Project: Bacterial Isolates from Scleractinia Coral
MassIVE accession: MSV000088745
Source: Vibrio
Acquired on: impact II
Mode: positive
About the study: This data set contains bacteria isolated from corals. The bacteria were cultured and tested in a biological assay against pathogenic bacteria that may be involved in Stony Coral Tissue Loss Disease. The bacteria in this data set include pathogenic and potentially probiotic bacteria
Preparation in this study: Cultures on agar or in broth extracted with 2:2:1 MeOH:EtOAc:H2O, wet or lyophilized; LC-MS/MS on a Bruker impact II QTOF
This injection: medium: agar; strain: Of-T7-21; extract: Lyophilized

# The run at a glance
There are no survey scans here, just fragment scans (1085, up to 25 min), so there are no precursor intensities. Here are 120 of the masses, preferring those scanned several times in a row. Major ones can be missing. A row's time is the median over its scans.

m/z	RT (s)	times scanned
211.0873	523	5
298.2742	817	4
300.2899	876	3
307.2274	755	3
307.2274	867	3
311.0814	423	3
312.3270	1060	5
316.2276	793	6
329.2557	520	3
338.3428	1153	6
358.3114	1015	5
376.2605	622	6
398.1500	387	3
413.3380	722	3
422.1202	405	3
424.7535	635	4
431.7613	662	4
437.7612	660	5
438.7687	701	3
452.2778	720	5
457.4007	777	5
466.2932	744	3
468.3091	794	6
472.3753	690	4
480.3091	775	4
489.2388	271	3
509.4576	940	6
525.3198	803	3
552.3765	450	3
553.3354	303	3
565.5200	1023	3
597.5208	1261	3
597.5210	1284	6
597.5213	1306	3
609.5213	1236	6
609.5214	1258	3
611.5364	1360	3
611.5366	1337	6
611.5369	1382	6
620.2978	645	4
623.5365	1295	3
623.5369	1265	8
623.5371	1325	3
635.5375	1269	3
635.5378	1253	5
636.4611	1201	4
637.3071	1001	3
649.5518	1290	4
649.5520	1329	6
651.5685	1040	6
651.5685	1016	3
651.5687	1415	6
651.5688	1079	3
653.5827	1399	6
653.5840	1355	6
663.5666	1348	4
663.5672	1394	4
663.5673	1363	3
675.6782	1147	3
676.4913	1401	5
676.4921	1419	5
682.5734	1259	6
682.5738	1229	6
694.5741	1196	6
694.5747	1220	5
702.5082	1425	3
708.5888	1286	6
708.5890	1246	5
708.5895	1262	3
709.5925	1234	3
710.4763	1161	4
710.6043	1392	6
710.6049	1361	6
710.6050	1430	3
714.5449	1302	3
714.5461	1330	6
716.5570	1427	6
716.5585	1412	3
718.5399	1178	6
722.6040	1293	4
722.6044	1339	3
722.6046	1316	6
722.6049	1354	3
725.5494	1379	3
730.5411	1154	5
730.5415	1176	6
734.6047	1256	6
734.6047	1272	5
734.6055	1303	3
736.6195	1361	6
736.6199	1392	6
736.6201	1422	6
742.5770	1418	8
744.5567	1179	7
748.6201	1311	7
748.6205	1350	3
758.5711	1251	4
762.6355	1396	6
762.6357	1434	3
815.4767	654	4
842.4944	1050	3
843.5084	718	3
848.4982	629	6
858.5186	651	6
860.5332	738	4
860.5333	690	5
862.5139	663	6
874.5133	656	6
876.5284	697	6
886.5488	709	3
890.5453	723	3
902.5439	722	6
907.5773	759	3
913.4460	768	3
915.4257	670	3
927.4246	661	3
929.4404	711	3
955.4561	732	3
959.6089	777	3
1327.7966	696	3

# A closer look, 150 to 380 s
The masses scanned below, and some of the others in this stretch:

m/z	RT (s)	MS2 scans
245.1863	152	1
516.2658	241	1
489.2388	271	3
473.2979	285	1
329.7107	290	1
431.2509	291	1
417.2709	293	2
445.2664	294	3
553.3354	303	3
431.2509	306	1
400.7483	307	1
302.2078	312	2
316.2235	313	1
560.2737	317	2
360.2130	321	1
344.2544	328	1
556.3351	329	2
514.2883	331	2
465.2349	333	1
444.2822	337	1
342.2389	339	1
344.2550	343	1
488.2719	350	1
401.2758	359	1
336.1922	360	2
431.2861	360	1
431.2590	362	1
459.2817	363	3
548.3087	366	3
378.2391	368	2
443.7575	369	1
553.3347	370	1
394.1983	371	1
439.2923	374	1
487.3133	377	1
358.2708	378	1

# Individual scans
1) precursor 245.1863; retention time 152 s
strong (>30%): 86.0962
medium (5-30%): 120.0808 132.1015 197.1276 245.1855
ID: C12H25N2O3+; most likely C12H24N2O3 as [M+H]+. No structure assigned. (p = 0.99). Likely class: Carboxylic acids and derivatives.
Assigned peaks:
  86.0962: C5H12N+
  120.0808: C8H10N+
  132.1015: C6H14NO2+
  197.1276: C10H17N2O2+
  245.1855: C12H25N2O3+ (precursor)
Chance of each structure for C12H24N2O3 [M+H]+:
  Leucylleucine, CC(C)CC(N)C(=O)NC(CC(C)C)C(=O)O, p=0.17
  H-Leu-Ile-OH, CCC(C)C(NC(=O)C(N)CC(C)C)C(=O)O, p=0.06
  Isoleucylisoleucine, CCC(C)C(N)C(=O)NC(C(=O)O)C(C)CC, p=0.03
  something else, p=0.74

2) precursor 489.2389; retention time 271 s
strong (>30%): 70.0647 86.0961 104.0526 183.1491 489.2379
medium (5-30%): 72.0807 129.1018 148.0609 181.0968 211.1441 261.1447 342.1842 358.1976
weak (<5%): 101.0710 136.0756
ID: C21H37N4O7S+; most likely C21H36N4O7S as [M+H]+. No structure assigned. (p = 0.92).
Assigned peaks:
  70.0647: C4H8N+
  72.0807: C4H10N+
  86.0961: C5H12N+
  101.0710: C4H9N2O+
  104.0526: C4H10NS+
  129.1018: C6H13N2O+
  136.0756: C8H10NO+
  148.0609: C5H10NO4+
  181.0968: C9H13N2O2+
  183.1491: C10H19N2O+
  211.1441: C11H19N2O2+
  261.1447: C11H21N2O5+
  342.1842: C16H28N3O3S+
  358.1976: C16H28N3O6+
  489.2379: C21H37N4O7S+ (precursor)
Chance of each structure for C21H36N4O7S [M+H]+:
  CCC(C)C(NC(=O)C1CCCN1C(=O)C(N)CCSC)C(=O)NC(CCC(=O)O)C(=O)O (in silico), p=0.15
  something else, p=0.85

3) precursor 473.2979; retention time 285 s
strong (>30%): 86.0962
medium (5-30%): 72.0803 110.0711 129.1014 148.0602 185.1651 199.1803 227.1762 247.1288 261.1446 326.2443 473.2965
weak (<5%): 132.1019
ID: C22H41N4O7+; most likely C22H40N4O7 as [M+H]+. No structure assigned. (p = 0.97).
Assigned peaks:
  72.0803: C4H10N+
  86.0962: C5H12N+
  110.0711: C5H8N3+
  129.1014: C6H13N2O+
  148.0602: C5H10NO4+
  185.1651: C10H21N2O+
  199.1803: C11H23N2O+
  247.1288: C10H19N2O5+
  261.1446: C11H21N2O5+
  326.2443: C17H32N3O3+
  473.2965: C22H41N4O7+ (precursor)

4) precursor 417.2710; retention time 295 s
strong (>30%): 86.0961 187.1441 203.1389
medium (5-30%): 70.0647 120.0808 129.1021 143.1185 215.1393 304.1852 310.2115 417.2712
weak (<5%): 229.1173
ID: C19H37N4O6+; most likely C19H36N4O6 as [M+H]+. No structure assigned. (p = 0.98). Likely class: Polypeptides.
Assigned peaks:
  70.0647: C4H8N+
  86.0961: C5H12N+
  120.0808: C8H10N+
  129.1021: C6H13N2O+
  143.1185: C7H15N2O+
  187.1441: C9H19N2O2+
  203.1389: C9H19N2O3+
  215.1393: C10H19N2O3+
  229.1173: C10H17N2O4+
  310.2115: C16H28N3O3+
  417.2712: C19H37N4O6+ (precursor)

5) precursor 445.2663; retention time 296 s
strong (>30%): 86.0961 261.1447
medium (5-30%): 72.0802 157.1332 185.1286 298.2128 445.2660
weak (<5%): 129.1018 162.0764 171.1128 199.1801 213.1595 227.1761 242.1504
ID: C20H37N4O7+; most likely C20H36N4O7 as [M+H]+. No structure assigned. (p = 0.98).
Assigned peaks:
  72.0802: C4H10N+
  86.0961: C5H12N+
  157.1332: C8H17N2O+
  185.1286: C9H17N2O2+
  261.1447: C11H21N2O5+
  298.2128: C15H28N3O3+
  445.2660: C20H37N4O7+ (precursor)

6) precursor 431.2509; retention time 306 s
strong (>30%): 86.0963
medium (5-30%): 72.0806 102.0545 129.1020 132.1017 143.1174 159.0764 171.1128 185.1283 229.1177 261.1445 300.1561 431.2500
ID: C19H35N4O7+; most likely C19H34N4O7 as [M+H]+. No structure assigned. (p = 0.95). Likely class: Polypeptides.
Assigned peaks:
  72.0806: C4H10N+
  86.0963: C5H12N+
  102.0545: C4H8NO2+
  129.1020: C6H13N2O+
  132.1017: C6H14NO2+
  143.1174: C7H15N2O+
  159.0764: C6H11N2O3+
  171.1128: C8H15N2O2+
  185.1283: C9H17N2O2+
  229.1177: C10H17N2O4+
  261.1445: C11H21N2O5+
  431.2500: C19H35N4O7+ (precursor)

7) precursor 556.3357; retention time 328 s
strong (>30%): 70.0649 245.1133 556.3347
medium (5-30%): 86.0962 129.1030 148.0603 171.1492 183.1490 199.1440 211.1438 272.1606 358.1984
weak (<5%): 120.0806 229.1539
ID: C26H46N5O8+; most likely C26H45N5O8 as [M+H]+. No structure assigned. (p = 0.76).
Assigned peaks:
  70.0649: C4H8N+
  86.0962: C5H12N+
  129.1030: C6H13N2O+
  148.0603: C5H10NO4+
  171.1492: C9H19N2O+
  183.1490: C10H19N2O+
  199.1440: C10H19N2O2+
  211.1438: C11H19N2O2+
  229.1539: C11H21N2O3+
  245.1133: C10H17N2O5+
  272.1606: C12H22N3O4+
  556.3347: C26H46N5O8+ (precursor)

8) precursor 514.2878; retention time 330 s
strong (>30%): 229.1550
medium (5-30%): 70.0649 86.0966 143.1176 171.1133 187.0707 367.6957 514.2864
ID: C23H40N5O8+; most likely C23H39N5O8 as [M+H]+. No structure assigned. (p = 0.91).
Assigned peaks:
  70.0649: C4H8N+
  86.0966: C5H12N+
  143.1176: C7H15N2O+
  171.1133: C8H15N2O2+
  187.0707: C7H11N2O4+
  229.1550: C11H21N2O3+
  514.2864: C23H40N5O8+ (precursor)

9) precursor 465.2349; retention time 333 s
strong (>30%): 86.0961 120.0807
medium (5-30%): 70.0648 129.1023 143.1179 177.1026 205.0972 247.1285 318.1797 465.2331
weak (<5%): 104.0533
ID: C22H33N4O7+; most likely C22H32N4O7 as [M+H]+. No structure assigned. (p = 0.97).
Assigned peaks:
  70.0648: C4H8N+
  86.0961: C5H12N+
  120.0807: C8H10N+
  129.1023: C6H13N2O+
  143.1179: C7H15N2O+
  177.1026: C10H13N2O+
  205.0972: C11H13N2O2+
  247.1285: C10H19N2O5+
  465.2331: C22H33N4O7+ (precursor)

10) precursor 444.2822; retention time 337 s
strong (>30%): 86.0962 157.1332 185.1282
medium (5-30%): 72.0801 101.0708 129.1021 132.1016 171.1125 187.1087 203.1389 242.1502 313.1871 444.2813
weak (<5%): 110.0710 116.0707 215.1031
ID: C20H38N5O6+; most likely C20H37N5O6 as [M+H]+. No structure assigned. (p = 0.98).
Assigned peaks:
  72.0801: C4H10N+
  86.0962: C5H12N+
  101.0708: C4H9N2O+
  116.0707: C5H10NO2+
  129.1021: C6H13N2O+
  132.1016: C6H14NO2+
  157.1332: C8H17N2O+
  171.1125: C8H15N2O2+
  185.1282: C9H17N2O2+
  203.1389: C9H19N2O3+
  242.1502: C11H20N3O3+
  313.1871: C14H25N4O4+
  444.2813: C20H38N5O6+ (precursor)

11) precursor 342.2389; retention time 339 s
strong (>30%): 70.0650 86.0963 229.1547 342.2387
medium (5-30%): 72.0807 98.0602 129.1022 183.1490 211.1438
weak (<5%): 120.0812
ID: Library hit: diprotin A; C17H31N3O4; [M+H]+; CCC(C)C(N)C(=O)N1CCCC1C(=O)NC(C(=O)O)C(C)CC. Stereochemistry is not determined.
Assigned peaks:
  70.0650: C4H8N+
  72.0807: C4H10N+
  86.0963: C5H12N+
  98.0602: C5H8NO+
  129.1022: C6H13N2O+
  183.1490: C10H19N2O+
  211.1438: C11H19N2O2+
  229.1547: C11H21N2O3+
  342.2387: C17H32N3O4+ (precursor)

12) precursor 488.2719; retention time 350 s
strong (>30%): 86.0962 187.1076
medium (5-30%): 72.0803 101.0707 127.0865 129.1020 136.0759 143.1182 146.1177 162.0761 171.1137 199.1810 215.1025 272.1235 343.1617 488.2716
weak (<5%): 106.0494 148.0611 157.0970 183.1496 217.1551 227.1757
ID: Formula candidates: C21H38N5O8+ 0.18. By mass alone: 162.0761 C6H12NO4+, 146.1177 C7H16NO2+, 143.1182 C7H15N2O+, 136.0759 C8H10NO+, 129.1020 C6H13N2O+, 127.0865 C6H11N2O+, 101.0707 C4H9N2O+, 86.0962 C5H12N+, 72.0803 C4H10N+.

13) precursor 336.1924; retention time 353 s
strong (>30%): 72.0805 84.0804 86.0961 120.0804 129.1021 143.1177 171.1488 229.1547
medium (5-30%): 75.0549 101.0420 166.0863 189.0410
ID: Tentative composition C17H26N3O4+. (p = 0.64).
Assigned peaks:
  72.0805: C4H10N+
  75.0549: C2H7N2O+
  84.0804: C5H10N+
  86.0961: C5H12N+
  120.0804: C8H10N+
  129.1021: C6H13N2O+
  143.1177: C7H15N2O+
  166.0863: C9H12NO2+
  171.1488: C9H19N2O+
  189.0410: C10H7NO3+•
  229.1547: C11H21N2O3+
Chance of each structure for C17H25N3O4 [M+H]+:
  Gly-Leu-Phe, CC(C)CC(NC(=O)CN)C(=O)NC(Cc1ccccc1)C(=O)O, p=0.16
  Ala-Val-Phe, CC(N)C(=O)NC(C(=O)NC(Cc1ccccc1)C(=O)O)C(C)C, p=0.11
  Leu-Gly-Phe, CC(C)CC(N)C(=O)NCC(=O)NC(Cc1ccccc1)C(=O)O, p=0.06
  Gly-Ile-Phe, CCC(C)C(NC(=O)CN)C(=O)NC(Cc1ccccc1)C(=O)O, p=0.05
  something else, p=0.62

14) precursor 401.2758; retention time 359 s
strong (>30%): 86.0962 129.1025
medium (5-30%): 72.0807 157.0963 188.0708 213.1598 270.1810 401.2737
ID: C19H37N4O5+; most likely C19H36N4O5 as [M+H]+. No structure assigned. (p = 0.93).
Assigned peaks:
  72.0807: C4H10N+
  86.0962: C5H12N+
  129.1025: C6H13N2O+
  157.0963: C7H13N2O2+
  188.0708: C11H10NO2+
  213.1598: C11H21N2O2+
  270.1810: C13H24N3O3+
  401.2737: C19H37N4O5+ (precursor)

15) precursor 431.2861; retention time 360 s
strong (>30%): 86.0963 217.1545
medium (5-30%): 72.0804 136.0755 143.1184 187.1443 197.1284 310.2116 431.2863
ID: Tentative composition C20H39N4O6+. (p = 0.58).
Assigned peaks:
  72.0804: C4H10N+
  86.0963: C5H12N+
  136.0755: C8H10NO+
  143.1184: C7H15N2O+
  187.1443: C9H19N2O2+
  197.1284: C10H17N2O2+
  217.1545: C10H21N2O3+
  310.2116: C16H28N3O3+
  431.2863: C20H39N4O6+ (precursor)

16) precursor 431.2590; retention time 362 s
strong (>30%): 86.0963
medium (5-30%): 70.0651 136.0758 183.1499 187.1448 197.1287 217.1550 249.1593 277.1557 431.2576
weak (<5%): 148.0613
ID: By mass alone: 136.0758 C8H10NO+, 86.0963 C5H12N+, 70.0651 C4H8N+.

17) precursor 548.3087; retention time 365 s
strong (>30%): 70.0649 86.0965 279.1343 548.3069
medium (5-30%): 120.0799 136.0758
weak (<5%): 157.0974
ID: Ion formula C27H42N5O7+; adduct and structure open. (p = 0.98).
Assigned peaks:
  70.0649: C4H8N+
  86.0965: C5H12N+
  120.0799: C8H10N+
  136.0758: C8H10NO+
  157.0974: C7H13N2O2+
  279.1343: C14H19N2O4+
  548.3069: C27H42N5O7+ (precursor)

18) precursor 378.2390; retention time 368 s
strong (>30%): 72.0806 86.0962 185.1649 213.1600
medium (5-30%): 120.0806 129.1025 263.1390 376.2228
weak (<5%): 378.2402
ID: C20H32N3O4+; most likely C20H31N3O4 as [M+H]+. No structure assigned. (p = 0.98).
Assigned peaks:
  72.0806: C4H10N+
  86.0962: C5H12N+
  120.0806: C8H10N+
  129.1025: C6H13N2O+
  185.1649: C10H21N2O+
  213.1600: C11H21N2O2+
  263.1390: C14H19N2O3+
  378.2402: C20H32N3O4+ (precursor)
Chance of each structure for C20H31N3O4 [M+H]+:
  Ile-Val-Phe, CCC(C)C(N)C(=O)NC(C(=O)NC(Cc1ccccc1)C(=O)O)C(C)C, p=0.44
  Leu-Val-Phe, CC(C)CC(N)C(=O)NC(C(=O)NC(Cc1ccccc1)C(=O)O)C(C)C, p=0.04
  Val-Ile-Phe, CCC(C)C(NC(=O)C(N)C(C)C)C(=O)NC(Cc1ccccc1)C(=O)O, p=0.03
  something else, p=0.49

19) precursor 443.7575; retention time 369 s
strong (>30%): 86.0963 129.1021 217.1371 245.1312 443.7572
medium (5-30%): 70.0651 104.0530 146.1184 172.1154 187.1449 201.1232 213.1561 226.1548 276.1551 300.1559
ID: By mass alone: 129.1021 C6H13N2O+, 86.0963 C5H12N+, 70.0651 C4H8N+.

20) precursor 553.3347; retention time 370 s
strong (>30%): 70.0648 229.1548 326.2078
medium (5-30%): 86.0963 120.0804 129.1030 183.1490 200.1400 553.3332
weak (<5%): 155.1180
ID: C26H45N6O7+; most likely C26H44N6O7 as [M+H]+. No structure assigned. (p = 0.91). Likely class: Polypeptides.
Assigned peaks:
  70.0648: C4H8N+
  86.0963: C5H12N+
  120.0804: C8H10N+
  129.1030: C6H13N2O+
  155.1180: C8H15N2O+
  183.1490: C10H19N2O+
  200.1400: C9H18N3O2+
  229.1548: C11H21N2O3+
  326.2078: C16H28N3O4+
  553.3332: C26H45N6O7+ (precursor)
Chance of each structure for C26H44N6O7 [M+H]+:
  CCC(C)C(NC(=O)C(N)CC(N)=O)C(=O)N1CCCC1C(=O)N1CCCC1C(=O)NC(CC(C)C)C(=O)O, p=0.47
  something else, p=0.53

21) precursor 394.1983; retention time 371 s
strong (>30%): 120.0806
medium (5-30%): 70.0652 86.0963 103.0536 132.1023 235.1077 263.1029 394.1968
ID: [M+H]+ of C19H27N3O6; a weak lead is Leu-Asp-Phe, CC(C)CC(N)C(=O)NC(CC(=O)O)C(=O)NC(Cc1ccccc1)C(=O)O or something close to it. (p = 0.53).
Assigned peaks:
  70.0652: C4H8N+
  86.0963: C5H12N+
  103.0536: C8H7+
  120.0806: C8H10N+
  132.1023: C6H14NO2+
  235.1077: C12H15N2O3+
  263.1029: C13H15N2O4+
  394.1968: C19H28N3O6+ (precursor)

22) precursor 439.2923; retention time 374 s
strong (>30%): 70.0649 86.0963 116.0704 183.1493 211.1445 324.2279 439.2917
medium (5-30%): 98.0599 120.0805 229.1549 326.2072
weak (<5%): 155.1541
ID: C22H39N4O5+; most likely C22H38N4O5 as [M+H]+. No structure assigned. (p = 0.97).
Assigned peaks:
  70.0649: C4H8N+
  86.0963: C5H12N+
  98.0599: C5H8NO+
  116.0704: C5H10NO2+
  120.0805: C8H10N+
  183.1493: C10H19N2O+
  211.1445: C11H19N2O2+
  229.1549: C11H21N2O3+
  324.2279: C17H30N3O3+
  326.2072: C16H28N3O4+
  439.2917: C22H39N4O5+ (precursor)
Chance of each structure for C22H38N4O5 [M+H]+:
  CC(C)CC(N)C(=O)N1CCCC1C(=O)N1CCCC1C(=O)NC(CC(C)C)C(=O)O, p=0.04
  CCC(C)C(NC(=O)C1CCCN1C(=O)C1CCCN1C(=O)C(N)CC(C)C)C(=O)O (in silico), p=0.04
  CCC(C)C(N)C(=O)N1CCCC1C(=O)N1CCCC1C(=O)NC(C(=O)O)C(C)CC (in silico), p=0.03
  CCC(C)C(N)C(=O)N1CCCC1C(=O)N1CCCC1C(=O)NC(CC(C)C)C(=O)O (in silico), p=0.03
  something else, p=0.86

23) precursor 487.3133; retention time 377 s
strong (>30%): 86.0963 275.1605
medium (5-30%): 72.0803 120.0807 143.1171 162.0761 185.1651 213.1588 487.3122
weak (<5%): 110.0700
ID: C23H43N4O7+; most likely C23H42N4O7 as [M+H]+. No structure assigned. (p = 0.92).
Assigned peaks:
  72.0803: C4H10N+
  86.0963: C5H12N+
  120.0807: C8H10N+
  143.1171: C7H15N2O+
  162.0761: C6H12NO4+
  185.1651: C10H21N2O+
  213.1588: C11H21N2O2+
  275.1605: C12H23N2O5+
  487.3122: C23H43N4O7+ (precursor)

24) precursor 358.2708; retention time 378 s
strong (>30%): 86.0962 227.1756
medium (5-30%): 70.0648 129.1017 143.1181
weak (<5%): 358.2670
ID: C18H36N3O4+; most likely C18H35N3O4 as [M+H]+. No structure assigned. (p = 0.75).
Assigned peaks:
  70.0648: C4H8N+
  86.0962: C5H12N+
  129.1017: C6H13N2O+
  143.1181: C7H15N2O+
  227.1756: C12H23N2O2+
  358.2670: C18H36N3O4+ (precursor)
Chance of each structure for C18H35N3O4 [M+H]+:
  Leu-leu-leu, CC(C)CC(N)C(=O)NC(CC(C)C)C(=O)NC(CC(C)C)C(=O)O, p=0.27
  Ile-Ile-Ile, CCC(C)C(N)C(=O)NC(C(=O)NC(C(=O)O)C(C)CC)C(C)CC, p=0.14
  Leu-Ile-Leu, CCC(C)C(NC(=O)C(N)CC(C)C)C(=O)NC(CC(C)C)C(=O)O, p=0.11
  Leu-Ile-Ile, CCC(C)C(NC(=O)C(NC(=O)C(N)CC(C)C)C(C)CC)C(=O)O, p=0.08
  Ile-Leu-Leu, CCC(C)C(N)C(=O)NC(CC(C)C)C(=O)NC(CC(C)C)C(=O)O, p=0.08
  something else, p=0.32

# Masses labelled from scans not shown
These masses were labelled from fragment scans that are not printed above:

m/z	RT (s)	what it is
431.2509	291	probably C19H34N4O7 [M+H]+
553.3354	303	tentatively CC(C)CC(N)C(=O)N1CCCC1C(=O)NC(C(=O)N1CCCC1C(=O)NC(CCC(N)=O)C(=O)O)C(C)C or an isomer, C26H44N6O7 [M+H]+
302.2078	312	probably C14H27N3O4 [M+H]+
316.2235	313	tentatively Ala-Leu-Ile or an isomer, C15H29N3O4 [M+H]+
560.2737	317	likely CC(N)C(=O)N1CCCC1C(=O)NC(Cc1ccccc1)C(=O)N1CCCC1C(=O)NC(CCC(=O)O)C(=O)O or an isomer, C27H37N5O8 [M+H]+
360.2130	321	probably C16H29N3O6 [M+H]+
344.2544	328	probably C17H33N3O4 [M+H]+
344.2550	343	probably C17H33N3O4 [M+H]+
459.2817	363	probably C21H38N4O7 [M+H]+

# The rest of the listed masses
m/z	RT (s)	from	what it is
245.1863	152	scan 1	probably C12H24N2O3 [M+H]+
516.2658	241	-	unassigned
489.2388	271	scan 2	probably C21H36N4O7S [M+H]+
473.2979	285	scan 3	probably C22H40N4O7 [M+H]+
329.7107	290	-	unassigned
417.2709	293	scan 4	probably C19H36N4O6 [M+H]+
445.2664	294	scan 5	probably C20H36N4O7 [M+H]+
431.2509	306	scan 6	probably C19H34N4O7 [M+H]+
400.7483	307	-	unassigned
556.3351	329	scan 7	probably C26H45N5O8 [M+H]+
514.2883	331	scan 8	probably C23H39N5O8 [M+H]+
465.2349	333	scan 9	probably C22H32N4O7 [M+H]+
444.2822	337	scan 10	probably C20H37N5O6 [M+H]+
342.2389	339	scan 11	putatively diprotin A or an isomer, C17H31N3O4 [M+H]+
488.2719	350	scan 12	unassigned
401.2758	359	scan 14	probably C19H36N4O5 [M+H]+
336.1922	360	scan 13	tentatively C17H26N3O4+
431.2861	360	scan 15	tentatively C20H39N4O6+
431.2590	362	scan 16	unassigned
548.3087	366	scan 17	C27H42N5O7+
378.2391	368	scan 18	probably C20H31N3O4 [M+H]+
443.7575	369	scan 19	unassigned
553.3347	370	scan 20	probably C26H44N6O7 [M+H]+
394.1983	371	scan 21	tentatively Leu-Asp-Phe or an isomer, C19H27N3O6 [M+H]+
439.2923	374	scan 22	probably C22H38N4O5 [M+H]+
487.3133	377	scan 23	probably C23H42N4O7 [M+H]+
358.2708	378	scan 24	probably C18H35N3O4 [M+H]+